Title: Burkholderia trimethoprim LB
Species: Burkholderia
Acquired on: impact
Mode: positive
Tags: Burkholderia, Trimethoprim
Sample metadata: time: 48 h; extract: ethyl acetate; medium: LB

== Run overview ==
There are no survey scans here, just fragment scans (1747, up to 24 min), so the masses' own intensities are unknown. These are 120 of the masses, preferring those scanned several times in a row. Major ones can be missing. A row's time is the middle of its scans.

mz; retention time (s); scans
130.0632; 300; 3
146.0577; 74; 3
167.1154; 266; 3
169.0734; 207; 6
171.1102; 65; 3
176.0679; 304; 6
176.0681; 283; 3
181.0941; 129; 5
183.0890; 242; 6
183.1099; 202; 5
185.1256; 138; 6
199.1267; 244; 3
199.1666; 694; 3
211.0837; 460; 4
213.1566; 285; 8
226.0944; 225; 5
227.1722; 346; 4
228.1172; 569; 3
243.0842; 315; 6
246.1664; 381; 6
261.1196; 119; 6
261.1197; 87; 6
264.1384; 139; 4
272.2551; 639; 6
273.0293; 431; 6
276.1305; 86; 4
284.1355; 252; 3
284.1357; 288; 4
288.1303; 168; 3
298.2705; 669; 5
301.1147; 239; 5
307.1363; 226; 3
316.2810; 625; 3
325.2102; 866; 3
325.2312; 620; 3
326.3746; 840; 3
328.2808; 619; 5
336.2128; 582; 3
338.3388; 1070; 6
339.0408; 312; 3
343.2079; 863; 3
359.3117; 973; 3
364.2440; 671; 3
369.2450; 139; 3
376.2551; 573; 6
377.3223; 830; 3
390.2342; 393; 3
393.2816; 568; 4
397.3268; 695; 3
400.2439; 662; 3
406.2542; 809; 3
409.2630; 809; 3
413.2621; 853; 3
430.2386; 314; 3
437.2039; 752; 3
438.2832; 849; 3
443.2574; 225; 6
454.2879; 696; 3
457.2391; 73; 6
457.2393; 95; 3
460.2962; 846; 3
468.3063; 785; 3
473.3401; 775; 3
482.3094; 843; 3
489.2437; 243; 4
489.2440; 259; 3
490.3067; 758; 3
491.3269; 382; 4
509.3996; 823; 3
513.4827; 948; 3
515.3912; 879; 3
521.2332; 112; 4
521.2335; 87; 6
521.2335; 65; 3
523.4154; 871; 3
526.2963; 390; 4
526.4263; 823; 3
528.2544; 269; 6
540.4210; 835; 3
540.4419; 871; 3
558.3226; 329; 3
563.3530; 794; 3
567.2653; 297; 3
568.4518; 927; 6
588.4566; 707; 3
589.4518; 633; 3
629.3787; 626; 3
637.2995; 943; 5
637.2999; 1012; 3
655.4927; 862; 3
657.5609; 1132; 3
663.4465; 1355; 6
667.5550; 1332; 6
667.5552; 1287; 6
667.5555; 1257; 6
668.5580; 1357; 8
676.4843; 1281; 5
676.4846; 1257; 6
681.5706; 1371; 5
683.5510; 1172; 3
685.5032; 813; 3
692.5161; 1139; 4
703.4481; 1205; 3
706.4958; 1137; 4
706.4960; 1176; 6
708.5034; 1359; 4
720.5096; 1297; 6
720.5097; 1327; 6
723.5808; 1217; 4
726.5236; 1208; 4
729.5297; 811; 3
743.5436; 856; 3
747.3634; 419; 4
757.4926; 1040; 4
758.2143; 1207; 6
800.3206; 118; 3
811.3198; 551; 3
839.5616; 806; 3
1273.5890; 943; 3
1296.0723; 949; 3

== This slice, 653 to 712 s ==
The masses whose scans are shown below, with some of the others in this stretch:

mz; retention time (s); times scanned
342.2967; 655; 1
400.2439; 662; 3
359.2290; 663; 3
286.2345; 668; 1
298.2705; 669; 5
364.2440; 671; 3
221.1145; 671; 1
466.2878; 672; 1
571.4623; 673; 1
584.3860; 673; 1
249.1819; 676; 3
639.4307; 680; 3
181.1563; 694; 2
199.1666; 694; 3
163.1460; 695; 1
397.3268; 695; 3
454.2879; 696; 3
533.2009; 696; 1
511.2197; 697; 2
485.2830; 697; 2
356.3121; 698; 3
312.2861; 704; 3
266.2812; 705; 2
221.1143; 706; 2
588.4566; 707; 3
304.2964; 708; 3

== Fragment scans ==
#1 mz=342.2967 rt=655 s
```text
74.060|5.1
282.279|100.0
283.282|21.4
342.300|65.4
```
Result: Ion formula C20H40NO3+; adduct and structure open. A better scan would help confirm this.
Possible structures (probability):
- CCCCCCCCCCCCCCCC(=O)C(CO)NC(C)=O as [M+H]+ (in silico) 0.13
- [(2S,3S,4R)-2-amino-3,4-dihydroxyoctadecyl] acetate, CCCCCCCCCCCCCCC(O)C(O)C(N)COC(C)=O as [M+H-H2O]+ 0.03
- none of these 0.84
Fragment ions:
- 342.300 C20H40NO3+ precursor
- 282.279 C18H36NO+
- 74.060 C3H8NO+

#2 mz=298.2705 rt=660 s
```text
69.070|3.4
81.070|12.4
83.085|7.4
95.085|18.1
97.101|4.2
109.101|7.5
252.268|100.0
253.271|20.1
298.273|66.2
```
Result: C18H36NO2+; most likely C18H35NO2 as [M+H]+. No structure assigned.
Possible structures for C18H35NO2 [M+H]+ (probability):
- 2-aminooctadec-9-enoic acid, CCCCCCCCC=CCCCCCCC(N)C(=O)O 0.41
- 6-dodecylpiperidine-2-carboxylic acid, CCCCCCCCCCCCC1CCCC(C(=O)O)N1 0.06
- none of these 0.53
Fragment ions:
- 298.273 C18H36NO2+ precursor
- 252.268 C17H34N+
- 109.101 C8H13+
- 97.101 C7H13+
- 95.085 C7H11+
- 83.085 C6H11+
- 81.070 C6H9+

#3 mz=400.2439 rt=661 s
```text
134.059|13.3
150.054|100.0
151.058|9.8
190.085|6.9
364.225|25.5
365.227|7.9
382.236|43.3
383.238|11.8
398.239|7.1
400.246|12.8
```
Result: C24H34NO4+; most likely C24H33NO4 as [M+H]+. No structure assigned.
Possible structures for C24H33NO4 [M+H]+ (probability):
- CC(=CCCC(C)=CCc1cc(C(=O)O)ccc1N)CCC=C(C)CCC(=O)O (in silico) 0.17
- none of these 0.83
Fragment ions:
- 382.236 C24H32NO3+
- 364.225 C24H30NO2+
- 190.085 C11H12NO2+
- 150.054 C8H8NO2+
- 134.059 C8H8NO+

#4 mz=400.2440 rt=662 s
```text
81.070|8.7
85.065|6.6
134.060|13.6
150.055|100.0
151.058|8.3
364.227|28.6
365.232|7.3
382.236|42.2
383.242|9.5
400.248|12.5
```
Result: C24H34NO4+; most likely C24H33NO4 as [M+H]+. No structure assigned.
Possible structures for C24H33NO4 [M+H]+ (probability):
- CC(=CCCC(C)=CCc1cc(C(=O)O)ccc1N)CCC=C(C)CCC(=O)O (in silico) 0.17
- none of these 0.83
Fragment ions:
- 382.236 C24H32NO3+
- 364.227 C24H30NO2+
- 150.055 C8H8NO2+
- 134.060 C8H8NO+
- 85.065 C5H9O+
- 81.070 C6H9+

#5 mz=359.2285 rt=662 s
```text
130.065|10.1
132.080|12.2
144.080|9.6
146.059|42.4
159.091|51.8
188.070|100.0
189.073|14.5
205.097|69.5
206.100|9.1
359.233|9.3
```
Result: C10:0 N-Acyl Tryptophan, CCCCCCCCCC(=O)NC(Cc1c[nH]c2ccccc12)C(=O)O; C21H30N2O3, [M+H]+. No standard was run. Class: Carboxylic acids and derivatives.
Possible structures for C21H30N2O3 [M+H]+ (probability):
- C10:0 N-Acyl Tryptophan, CCCCCCCCCC(=O)NC(Cc1c[nH]c2ccccc12)C(=O)O 0.91
- none of these 0.09
Fragment ions:
- 359.233 C21H31N2O3+ precursor
- 205.097 C11H13N2O2+
- 188.070 C11H10NO2+
- 159.091 C10H11N2+ tryptophan immonium
- 146.059 C9H8NO+
- 144.080 C10H10N+
- 132.080 C9H10N+
- 130.065 C9H8N+ indolylmethyl (quinolinium)

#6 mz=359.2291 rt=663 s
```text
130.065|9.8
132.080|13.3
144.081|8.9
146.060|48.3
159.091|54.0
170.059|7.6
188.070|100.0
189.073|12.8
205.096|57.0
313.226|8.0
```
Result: C10:0 N-Acyl Tryptophan, CCCCCCCCCC(=O)NC(Cc1c[nH]c2ccccc12)C(=O)O; C21H30N2O3, [M+H]+. No standard was run.
Possible structures for C21H30N2O3 [M+H]+ (probability):
- C10:0 N-Acyl Tryptophan, CCCCCCCCCC(=O)NC(Cc1c[nH]c2ccccc12)C(=O)O 0.91
- none of these 0.09
Fragment ions:
- 313.226 C20H29N2O+
- 205.096 C11H13N2O2+
- 188.070 C11H10NO2+
- 170.059 C11H8NO+
- 159.091 C10H11N2+ tryptophan immonium
- 146.060 C9H8NO+
- 144.081 C10H10N+
- 132.080 C9H10N+
- 130.065 C9H8N+ indolylmethyl (quinolinium)

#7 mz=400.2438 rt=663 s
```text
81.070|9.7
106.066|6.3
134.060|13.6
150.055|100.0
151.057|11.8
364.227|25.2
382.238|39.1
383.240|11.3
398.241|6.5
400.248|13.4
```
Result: C24H34NO4+; most likely C24H33NO4 as [M+H]+. No structure assigned.
Possible structures for C24H33NO4 [M+H]+ (probability):
- CC(=CCCC(C)=CCc1cc(C(=O)O)ccc1N)CCC=C(C)CCC(=O)O (in silico) 0.17
- none of these 0.83
Fragment ions:
- 382.238 C24H32NO3+
- 364.227 C24H30NO2+
- 150.055 C8H8NO2+
- 134.060 C8H8NO+
- 106.066 C7H8N+
- 81.070 C6H9+

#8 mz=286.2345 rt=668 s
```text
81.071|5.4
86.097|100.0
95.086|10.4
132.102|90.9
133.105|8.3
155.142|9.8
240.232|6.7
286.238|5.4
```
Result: Tentatively 2-(decanoylamino)hexanoic acid, CCCCCCCCCC(=O)NC(CCCC)C(=O)O or a related isomer (C16H31NO3, [M+H]+).
Fragment ions:
- 286.238 C16H32NO3+ precursor
- 240.232 C15H30NO+
- 155.142 C10H19O+
- 132.102 C6H14NO2+
- 95.086 C7H11+
- 86.097 C5H12N+
- 81.071 C6H9+

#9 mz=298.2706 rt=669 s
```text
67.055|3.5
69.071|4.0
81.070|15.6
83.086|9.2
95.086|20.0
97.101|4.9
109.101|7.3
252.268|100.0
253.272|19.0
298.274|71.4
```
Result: C18H36NO2+; most likely C18H35NO2 as [M+H]+. No structure assigned.
Possible structures for C18H35NO2 [M+H]+ (probability):
- 2-aminooctadec-9-enoic acid, CCCCCCCCC=CCCCCCCC(N)C(=O)O 0.41
- 6-dodecylpiperidine-2-carboxylic acid, CCCCCCCCCCCCC1CCCC(C(=O)O)N1 0.06
- none of these 0.53
Fragment ions:
- 298.274 C18H36NO2+ precursor
- 252.268 C17H34N+
- 109.101 C8H13+
- 97.101 C7H13+
- 95.086 C7H11+
- 83.086 C6H11+
- 81.070 C6H9+
- 69.071 C5H9+

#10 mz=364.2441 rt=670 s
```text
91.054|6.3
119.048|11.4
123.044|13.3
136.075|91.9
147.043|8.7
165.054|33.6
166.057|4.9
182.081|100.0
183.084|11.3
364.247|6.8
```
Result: [M+H]+ of C21H33NO4; probably N-Dodecanoyl-Tyrosine, CCCCCCCCCCCC(=O)NC(Cc1ccc(O)cc1)C(=O)O or a near isomer.
Fragment ions:
- 364.247 C21H34NO4+ precursor
- 182.081 C9H12NO3+
- 165.054 C9H9O3+
- 147.043 C9H7O2+
- 136.075 C8H10NO+
- 123.044 C7H7O2+
- 119.048 C8H7O+
- 91.054 C7H7+

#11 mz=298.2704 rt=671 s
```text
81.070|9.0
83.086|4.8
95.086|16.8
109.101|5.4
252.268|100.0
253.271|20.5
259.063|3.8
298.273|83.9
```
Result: C18H36NO2+; most likely C18H35NO2 as [M+H]+. No structure assigned.
Possible structures for C18H35NO2 [M+H]+ (probability):
- 2-aminooctadec-9-enoic acid, CCCCCCCCC=CCCCCCCC(N)C(=O)O 0.41
- 6-dodecylpiperidine-2-carboxylic acid, CCCCCCCCCCCCC1CCCC(C(=O)O)N1 0.06
- none of these 0.53
Fragment ions:
- 298.273 C18H36NO2+ precursor
- 252.268 C17H34N+
- 109.101 C8H13+
- 95.086 C7H11+
- 83.086 C6H11+
- 81.070 C6H9+

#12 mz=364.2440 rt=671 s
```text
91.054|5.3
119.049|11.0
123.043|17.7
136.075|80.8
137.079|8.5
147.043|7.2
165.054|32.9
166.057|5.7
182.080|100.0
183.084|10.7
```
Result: [M+H]+ of C21H33NO4; probably N-Dodecanoyl-Tyrosine, CCCCCCCCCCCC(=O)NC(Cc1ccc(O)cc1)C(=O)O or a near isomer.
Fragment ions:
- 182.080 C9H12NO3+
- 165.054 C9H9O3+
- 147.043 C9H7O2+
- 136.075 C8H10NO+
- 123.043 C7H7O2+
- 119.049 C8H7O+
- 91.054 C7H7+

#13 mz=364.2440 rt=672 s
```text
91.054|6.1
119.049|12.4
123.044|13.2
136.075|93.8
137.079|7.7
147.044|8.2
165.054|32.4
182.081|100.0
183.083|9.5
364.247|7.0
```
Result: [M+H]+ of C21H33NO4; probably N-Dodecanoyl-Tyrosine, CCCCCCCCCCCC(=O)NC(Cc1ccc(O)cc1)C(=O)O or a near isomer.
Fragment ions:
- 364.247 C21H34NO4+ precursor
- 182.081 C9H12NO3+
- 165.054 C9H9O3+
- 147.044 C9H7O2+
- 136.075 C8H10NO+
- 123.044 C7H7O2+
- 119.049 C8H7O+
- 91.054 C7H7+

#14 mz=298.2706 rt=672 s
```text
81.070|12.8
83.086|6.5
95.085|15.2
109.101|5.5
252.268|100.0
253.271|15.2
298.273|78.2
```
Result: C18H36NO2+; most likely C18H35NO2 as [M+H]+. No structure assigned.
Possible structures for C18H35NO2 [M+H]+ (probability):
- 2-aminooctadec-9-enoic acid, CCCCCCCCC=CCCCCCCC(N)C(=O)O 0.41
- 6-dodecylpiperidine-2-carboxylic acid, CCCCCCCCCCCCC1CCCC(C(=O)O)N1 0.06
- none of these 0.53
Fragment ions:
- 298.273 C18H36NO2+ precursor
- 252.268 C17H34N+
- 109.101 C8H13+
- 95.085 C7H11+
- 83.086 C6H11+
- 81.070 C6H9+

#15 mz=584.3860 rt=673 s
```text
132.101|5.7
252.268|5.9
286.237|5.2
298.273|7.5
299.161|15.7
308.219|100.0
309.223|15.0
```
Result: Tentative formulas, best first: C35H55NO4P+ 0.11. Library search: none.

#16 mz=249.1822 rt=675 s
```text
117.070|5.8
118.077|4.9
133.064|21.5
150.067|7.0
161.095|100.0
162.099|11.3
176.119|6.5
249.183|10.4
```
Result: C16H25O2+; most likely C16H24O2 as [M+H]+. No structure assigned.
Fragment ions:
- 249.183 C16H25O2+ precursor
- 161.095 C11H13O+
- 133.064 C9H9O+
- 117.070 C9H9+

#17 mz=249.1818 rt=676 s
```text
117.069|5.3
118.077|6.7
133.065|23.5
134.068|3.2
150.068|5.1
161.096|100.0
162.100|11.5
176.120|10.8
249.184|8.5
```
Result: C16H25O2+; most likely C16H24O2 as [M+H]+. No structure assigned.
Fragment ions:
- 249.184 C16H25O2+ precursor
- 161.096 C11H13O+
- 133.065 C9H9O+
- 117.069 C9H9+

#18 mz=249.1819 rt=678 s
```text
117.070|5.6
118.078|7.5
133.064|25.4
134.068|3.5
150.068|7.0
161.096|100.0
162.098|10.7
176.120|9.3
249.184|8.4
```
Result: C16H25O2+; most likely C16H24O2 as [M+H]+. No structure assigned.
Fragment ions:
- 249.184 C16H25O2+ precursor
- 161.096 C11H13O+
- 133.064 C9H9O+
- 117.070 C9H9+

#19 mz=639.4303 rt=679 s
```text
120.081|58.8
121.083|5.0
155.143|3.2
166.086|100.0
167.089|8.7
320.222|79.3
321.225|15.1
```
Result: Ion formula C38H59N2O6+; adduct and structure open.
Fragment ions:
- 320.222 C19H30NO3+
- 166.086 C9H12NO2+
- 120.081 C8H10N+

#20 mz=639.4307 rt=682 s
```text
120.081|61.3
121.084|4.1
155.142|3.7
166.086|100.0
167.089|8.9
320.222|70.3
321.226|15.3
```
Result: Ion formula C38H59N2O6+; adduct and structure open.
Fragment ions:
- 320.222 C19H30NO3+
- 166.086 C9H12NO2+
- 120.081 C8H10N+

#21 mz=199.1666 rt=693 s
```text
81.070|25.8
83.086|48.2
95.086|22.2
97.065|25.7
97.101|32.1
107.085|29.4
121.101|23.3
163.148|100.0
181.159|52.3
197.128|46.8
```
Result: No confident formula. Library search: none.

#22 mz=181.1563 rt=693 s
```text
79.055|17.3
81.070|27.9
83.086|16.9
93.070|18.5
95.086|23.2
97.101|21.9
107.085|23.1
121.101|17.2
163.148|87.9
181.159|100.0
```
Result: Fragments with one fitting formula: 107.085 C8H11+. No confident formula. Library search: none.

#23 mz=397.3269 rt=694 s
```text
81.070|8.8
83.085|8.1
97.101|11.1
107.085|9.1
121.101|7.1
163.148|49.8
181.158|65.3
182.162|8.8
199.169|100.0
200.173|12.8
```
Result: Ion formula probably C24H45O4+. Another ion of the same compound would help confirm this.
Fragment ions:
- 199.169 C12H23O2+
- 181.158 C12H21O+
- 163.148 C12H19+
- 121.101 C9H13+
- 107.085 C8H11+
- 97.101 C7H13+
- 83.085 C6H11+
- 81.070 C6H9+

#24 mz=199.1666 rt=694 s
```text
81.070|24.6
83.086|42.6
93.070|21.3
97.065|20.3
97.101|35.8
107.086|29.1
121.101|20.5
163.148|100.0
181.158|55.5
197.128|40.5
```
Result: C12H23O2+; most likely C12H22O2 as [M+H]+. No structure assigned.
Fragment ions:
- 181.158 C12H21O+
- 163.148 C12H19+
- 121.101 C9H13+
- 107.086 C8H11+
- 97.101 C7H13+
- 97.065 C6H9O+
- 93.070 C7H9+
- 83.086 C6H11+
- 81.070 C6H9+

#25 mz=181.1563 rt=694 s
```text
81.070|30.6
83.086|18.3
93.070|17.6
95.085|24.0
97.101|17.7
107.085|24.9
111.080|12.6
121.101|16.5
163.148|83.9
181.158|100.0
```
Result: Elutes with scan 24, and together they fit one molecule, C12H22O2, as [M+H]+ there and [M+H-H2O]+ here. The ion is then C12H21O+.
Fragment ions:
- 181.158 C12H21O+ precursor
- 163.148 C12H19+
- 121.101 C9H13+
- 111.080 C7H11O+
- 107.085 C8H11+
- 97.101 C7H13+
- 95.085 C7H11+
- 93.070 C7H9+
- 83.086 C6H11+
- 81.070 C6H9+

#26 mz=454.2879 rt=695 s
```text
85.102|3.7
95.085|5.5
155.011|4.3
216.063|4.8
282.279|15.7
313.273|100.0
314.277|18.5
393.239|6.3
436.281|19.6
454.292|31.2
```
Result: Tentatively the lipid LPE 16:0 (C21H44NO7P, [M+H]+).
Fragment ions:
- 454.292 C21H45NO7P+ precursor
- 436.281 C21H43NO6P+
- 393.239 C19H38O6P+
- 313.273 C19H37O3+
- 282.279 C18H36NO+
- 155.011 C3H8O5P+
- 95.085 C7H11+

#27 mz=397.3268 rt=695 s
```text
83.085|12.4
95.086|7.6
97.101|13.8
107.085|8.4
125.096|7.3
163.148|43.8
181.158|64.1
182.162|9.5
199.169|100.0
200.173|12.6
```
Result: Elutes with scan 24, and the two masses fit one molecule, C12H22O2, as [M+H]+ there and [2M+H]+ here. So this ion is probably C24H45O4+.
Fragment ions:
- 199.169 C12H23O2+
- 181.158 C12H21O+
- 163.148 C12H19+
- 125.096 C8H13O+
- 107.085 C8H11+
- 97.101 C7H13+
- 95.086 C7H11+
- 83.085 C6H11+

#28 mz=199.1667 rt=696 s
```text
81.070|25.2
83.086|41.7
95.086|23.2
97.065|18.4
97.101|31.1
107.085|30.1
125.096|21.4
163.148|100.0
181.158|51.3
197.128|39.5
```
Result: C12H23O2+; most likely C12H22O2 as [M+H]+. No structure assigned.
Fragment ions:
- 181.158 C12H21O+
- 163.148 C12H19+
- 125.096 C8H13O+
- 107.085 C8H11+
- 97.101 C7H13+
- 97.065 C6H9O+
- 95.086 C7H11+
- 83.086 C6H11+
- 81.070 C6H9+

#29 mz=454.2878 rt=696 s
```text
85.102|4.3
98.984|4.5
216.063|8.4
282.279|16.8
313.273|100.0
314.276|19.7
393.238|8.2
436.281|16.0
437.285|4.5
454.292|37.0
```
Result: Tentatively the lipid LPE 16:0 (C21H44NO7P, [M+H]+).
Fragment ions:
- 454.292 C21H45NO7P+ precursor
- 436.281 C21H43NO6P+
- 393.238 C19H38O6P+
- 313.273 C19H37O3+
- 282.279 C18H36NO+
- 216.063 C5H15NO6P+
- 98.984 H4O4P+
- 85.102 C6H13+

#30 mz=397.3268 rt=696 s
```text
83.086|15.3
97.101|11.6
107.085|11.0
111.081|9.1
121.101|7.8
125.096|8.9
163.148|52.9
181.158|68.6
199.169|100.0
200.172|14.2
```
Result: Comes out with scan 24, and together they fit one molecule, C12H22O2, as [M+H]+ there and [2M+H]+ here. The ion is then C24H45O4+.
Fragment ions:
- 199.169 C12H23O2+
- 181.158 C12H21O+
- 163.148 C12H19+
- 125.096 C8H13O+
- 121.101 C9H13+
- 111.081 C7H11O+
- 107.085 C8H11+
- 97.101 C7H13+
- 83.086 C6H11+

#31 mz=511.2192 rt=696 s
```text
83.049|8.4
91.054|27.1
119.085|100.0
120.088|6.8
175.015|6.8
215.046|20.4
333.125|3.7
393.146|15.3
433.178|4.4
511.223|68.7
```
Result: Ion formula probably C29H36O6P+.
Possible structures for C29H35O6P [M+H]+ (probability):
- CC(C)(c1ccccc1)c1ccc(OP2(=O)OCC(CO)(CO)CO2)c(C(C)(C)c2ccccc2)c1 (in silico) 0.10
- none of these 0.90
Fragment ions:
- 511.223 C29H36O6P+ precursor
- 433.178 C23H30O6P+
- 215.046 C9H12O4P+
- 175.015 C6H8O4P+
- 119.085 C9H11+
- 91.054 C7H7+
- 83.049 C5H7O+

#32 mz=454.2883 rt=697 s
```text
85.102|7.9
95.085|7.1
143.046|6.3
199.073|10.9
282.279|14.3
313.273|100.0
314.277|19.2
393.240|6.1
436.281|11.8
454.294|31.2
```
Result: Level 3: C21H44NO7P | [M+H]+ | LPE 16:0 or isomer.
Fragment ions:
- 454.294 C21H45NO7P+ precursor
- 436.281 C21H43NO6P+
- 393.240 C19H38O6P+
- 313.273 C19H37O3+
- 282.279 C18H36NO+

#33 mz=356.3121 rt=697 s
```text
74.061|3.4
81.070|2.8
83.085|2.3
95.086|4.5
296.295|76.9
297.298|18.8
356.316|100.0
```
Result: C21H42NO3+; most likely C21H41NO3 as [M+H]+. No structure assigned.
Fragment ions:
- 356.316 C21H42NO3+ precursor
- 296.295 C19H38NO+
- 95.086 C7H11+
- 74.061 C3H8NO+

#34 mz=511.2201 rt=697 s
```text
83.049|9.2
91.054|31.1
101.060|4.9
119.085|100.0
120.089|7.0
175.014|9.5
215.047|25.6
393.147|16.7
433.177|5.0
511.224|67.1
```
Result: Ion formula probably C29H36O6P+.
Possible structures for C29H35O6P [M+H]+ (probability):
- CC(C)(c1ccccc1)c1ccc(OP2(=O)OCC(CO)(CO)CO2)c(C(C)(C)c2ccccc2)c1 (in silico) 0.10
- none of these 0.90
Fragment ions:
- 511.224 C29H36O6P+ precursor
- 433.177 C23H30O6P+
- 215.047 C9H12O4P+
- 175.014 C6H8O4P+
- 119.085 C9H11+
- 101.060 C5H9O2+
- 91.054 C7H7+
- 83.049 C5H7O+

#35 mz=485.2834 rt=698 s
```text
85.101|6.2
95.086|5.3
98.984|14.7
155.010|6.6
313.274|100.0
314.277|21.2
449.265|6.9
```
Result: Lipid LPG 16:0 (C22H45O9P, [M+H]+); chains and positions are not fixed.
Fragment ions:
- 449.265 C22H42O7P+
- 313.274 C19H37O3+
- 155.010 C3H8O5P+
- 98.984 H4O4P+
- 95.086 C7H11+
- 85.101 C6H13+

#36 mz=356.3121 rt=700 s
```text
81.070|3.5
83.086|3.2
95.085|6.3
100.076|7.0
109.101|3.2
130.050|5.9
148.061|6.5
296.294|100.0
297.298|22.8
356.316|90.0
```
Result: C21H42NO3+; most likely C21H41NO3 as [M+H]+. No structure assigned.
Fragment ions:
- 356.316 C21H42NO3+ precursor
- 296.294 C19H38NO+
- 130.050 C5H8NO3+
- 100.076 C5H10NO+
- 95.085 C7H11+

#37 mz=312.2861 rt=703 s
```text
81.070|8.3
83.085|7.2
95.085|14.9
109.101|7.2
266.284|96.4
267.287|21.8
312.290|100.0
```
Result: C19H38NO2+; most likely C19H37NO2 as [M+H]+. No structure assigned.
Fragment ions:
- 312.290 C19H38NO2+ precursor
- 266.284 C18H36N+
- 109.101 C8H13+
- 95.085 C7H11+
- 83.085 C6H11+
- 81.070 C6H9+

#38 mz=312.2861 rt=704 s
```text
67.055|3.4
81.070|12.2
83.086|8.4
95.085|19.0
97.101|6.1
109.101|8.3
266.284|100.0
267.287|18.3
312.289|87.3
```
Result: C19H38NO2+; most likely C19H37NO2 as [M+H]+. No structure assigned.
Fragment ions:
- 312.289 C19H38NO2+ precursor
- 266.284 C18H36N+
- 109.101 C8H13+
- 97.101 C7H13+
- 95.085 C7H11+
- 83.086 C6H11+
- 81.070 C6H9+

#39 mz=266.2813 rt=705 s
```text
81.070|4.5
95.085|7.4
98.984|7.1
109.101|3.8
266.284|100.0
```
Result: Ion formula C18H36N+; adduct and structure open.
Fragment ions:
- 266.284 C18H36N+ precursor
- 109.101 C8H13+
- 95.085 C7H11+
- 81.070 C6H9+

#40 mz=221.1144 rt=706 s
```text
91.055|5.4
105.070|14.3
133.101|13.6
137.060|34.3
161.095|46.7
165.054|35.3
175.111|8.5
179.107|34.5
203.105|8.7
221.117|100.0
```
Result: No confident formula. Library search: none.

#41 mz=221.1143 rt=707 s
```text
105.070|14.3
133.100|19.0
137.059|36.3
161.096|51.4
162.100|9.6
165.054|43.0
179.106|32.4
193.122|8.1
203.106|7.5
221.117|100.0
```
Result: C13H17O3+; most likely C13H16O3 as [M+H]+. No structure assigned.
Possible structures for C13H16O3 [M+H]+ (probability):
- CC(=O)C=CC12OC1(C)C=CC(=O)C2(C)C 0.29
- 7-tert-butyl-1-oxaspiro[4.5]deca-6,9-diene-2,8-dione, CC(C)(C)C1=CC2(C=CC1=O)CCC(=O)O2 0.05
- none of these 0.66
Fragment ions:
- 221.117 C13H17O3+ precursor
- 203.106 C13H15O2+
- 193.122 C12H17O2+
- 179.106 C11H15O2+
- 165.054 C9H9O3+
- 161.096 C11H13O+
- 137.059 C8H9O2+
- 133.100 C10H13+
- 105.070 C8H9+

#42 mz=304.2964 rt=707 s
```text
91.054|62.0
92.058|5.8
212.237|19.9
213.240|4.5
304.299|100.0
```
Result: [M]+ of C21H38N; probably Benzododecinium, CCCCCCCCCCCC[N+](C)(C)Cc1ccccc1 or a near isomer. A better scan would help confirm this.
Fragment ions:
- 304.299 C21H38N+ precursor
- 212.237 C14H30N+
- 91.054 C7H7+

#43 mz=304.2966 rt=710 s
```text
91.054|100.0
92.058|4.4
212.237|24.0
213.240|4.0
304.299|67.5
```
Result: [M]+ of C21H38N; probably Benzododecinium, CCCCCCCCCCCC[N+](C)(C)Cc1ccccc1 or a near isomer. A better scan would help confirm this.
Fragment ions:
- 304.299 C21H38N+ precursor
- 212.237 C14H30N+
- 91.054 C7H7+

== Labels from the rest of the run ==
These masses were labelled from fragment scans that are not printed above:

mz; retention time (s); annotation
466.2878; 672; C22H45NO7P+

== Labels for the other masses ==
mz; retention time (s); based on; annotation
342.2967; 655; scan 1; probably C20H40NO3+
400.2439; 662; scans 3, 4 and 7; probably C24H33NO4 [M+H]+
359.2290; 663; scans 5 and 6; C10:0 N-Acyl Tryptophan, C21H30N2O3 [M+H]+
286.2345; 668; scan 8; tentatively 2-(decanoylamino)hexanoic acid or an isomer, C16H31NO3 [M+H]+
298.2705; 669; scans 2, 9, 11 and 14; probably C18H35NO2 [M+H]+
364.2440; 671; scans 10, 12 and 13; likely N-Dodecanoyl-Tyrosine or an isomer, C21H33NO4 [M+H]+
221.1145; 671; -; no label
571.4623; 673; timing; probably [2M+H]+ of the molecule that gives 286.2345 (tentatively 2-(decanoylamino)hexanoic acid or an isomer)
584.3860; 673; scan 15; no label
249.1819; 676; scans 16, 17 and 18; probably C16H24O2 [M+H]+
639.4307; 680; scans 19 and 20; C38H59N2O6+
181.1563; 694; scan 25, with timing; probably [M+H-H2O]+ of the molecule that gives 199.1666 (C12H22O2)
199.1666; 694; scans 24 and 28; probably C12H22O2 [M+H]+
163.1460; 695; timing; probably [M+H-2H2O]+ of the molecule that gives 199.1666 (C12H22O2)
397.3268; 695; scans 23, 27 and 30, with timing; probably [2M+H]+ of the molecule that gives 199.1666 (C12H22O2)
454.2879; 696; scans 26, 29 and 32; tentatively LPE 16:0, C21H44NO7P [M+H]+
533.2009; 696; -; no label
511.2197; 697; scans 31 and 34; tentatively C29H36O6P+
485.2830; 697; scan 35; LPG 16:0, C22H45O9P [M+H]+
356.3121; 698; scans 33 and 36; probably C21H41NO3 [M+H]+
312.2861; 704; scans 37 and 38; probably C19H37NO2 [M+H]+
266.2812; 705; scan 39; C18H36N+
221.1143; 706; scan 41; probably C13H16O3 [M+H]+
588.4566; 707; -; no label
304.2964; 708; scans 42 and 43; likely Benzododecinium or an isomer, C21H38N [M]+, usually a lab contaminant

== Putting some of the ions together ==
- At 668 s, 2 masses probably come from one molecule, tentatively 2-(decanoylamino)hexanoic acid or an isomer (C16H31NO3): 286.2345 [M+H]+ and 571.4623 [2M+H]+.
- At 694 s, 4 masses probably come from one molecule, C12H22O2: 199.1666 [M+H]+, 181.1563 [M+H-H2O]+, 163.1460 [M+H-2H2O]+ and 397.3268 [2M+H]+.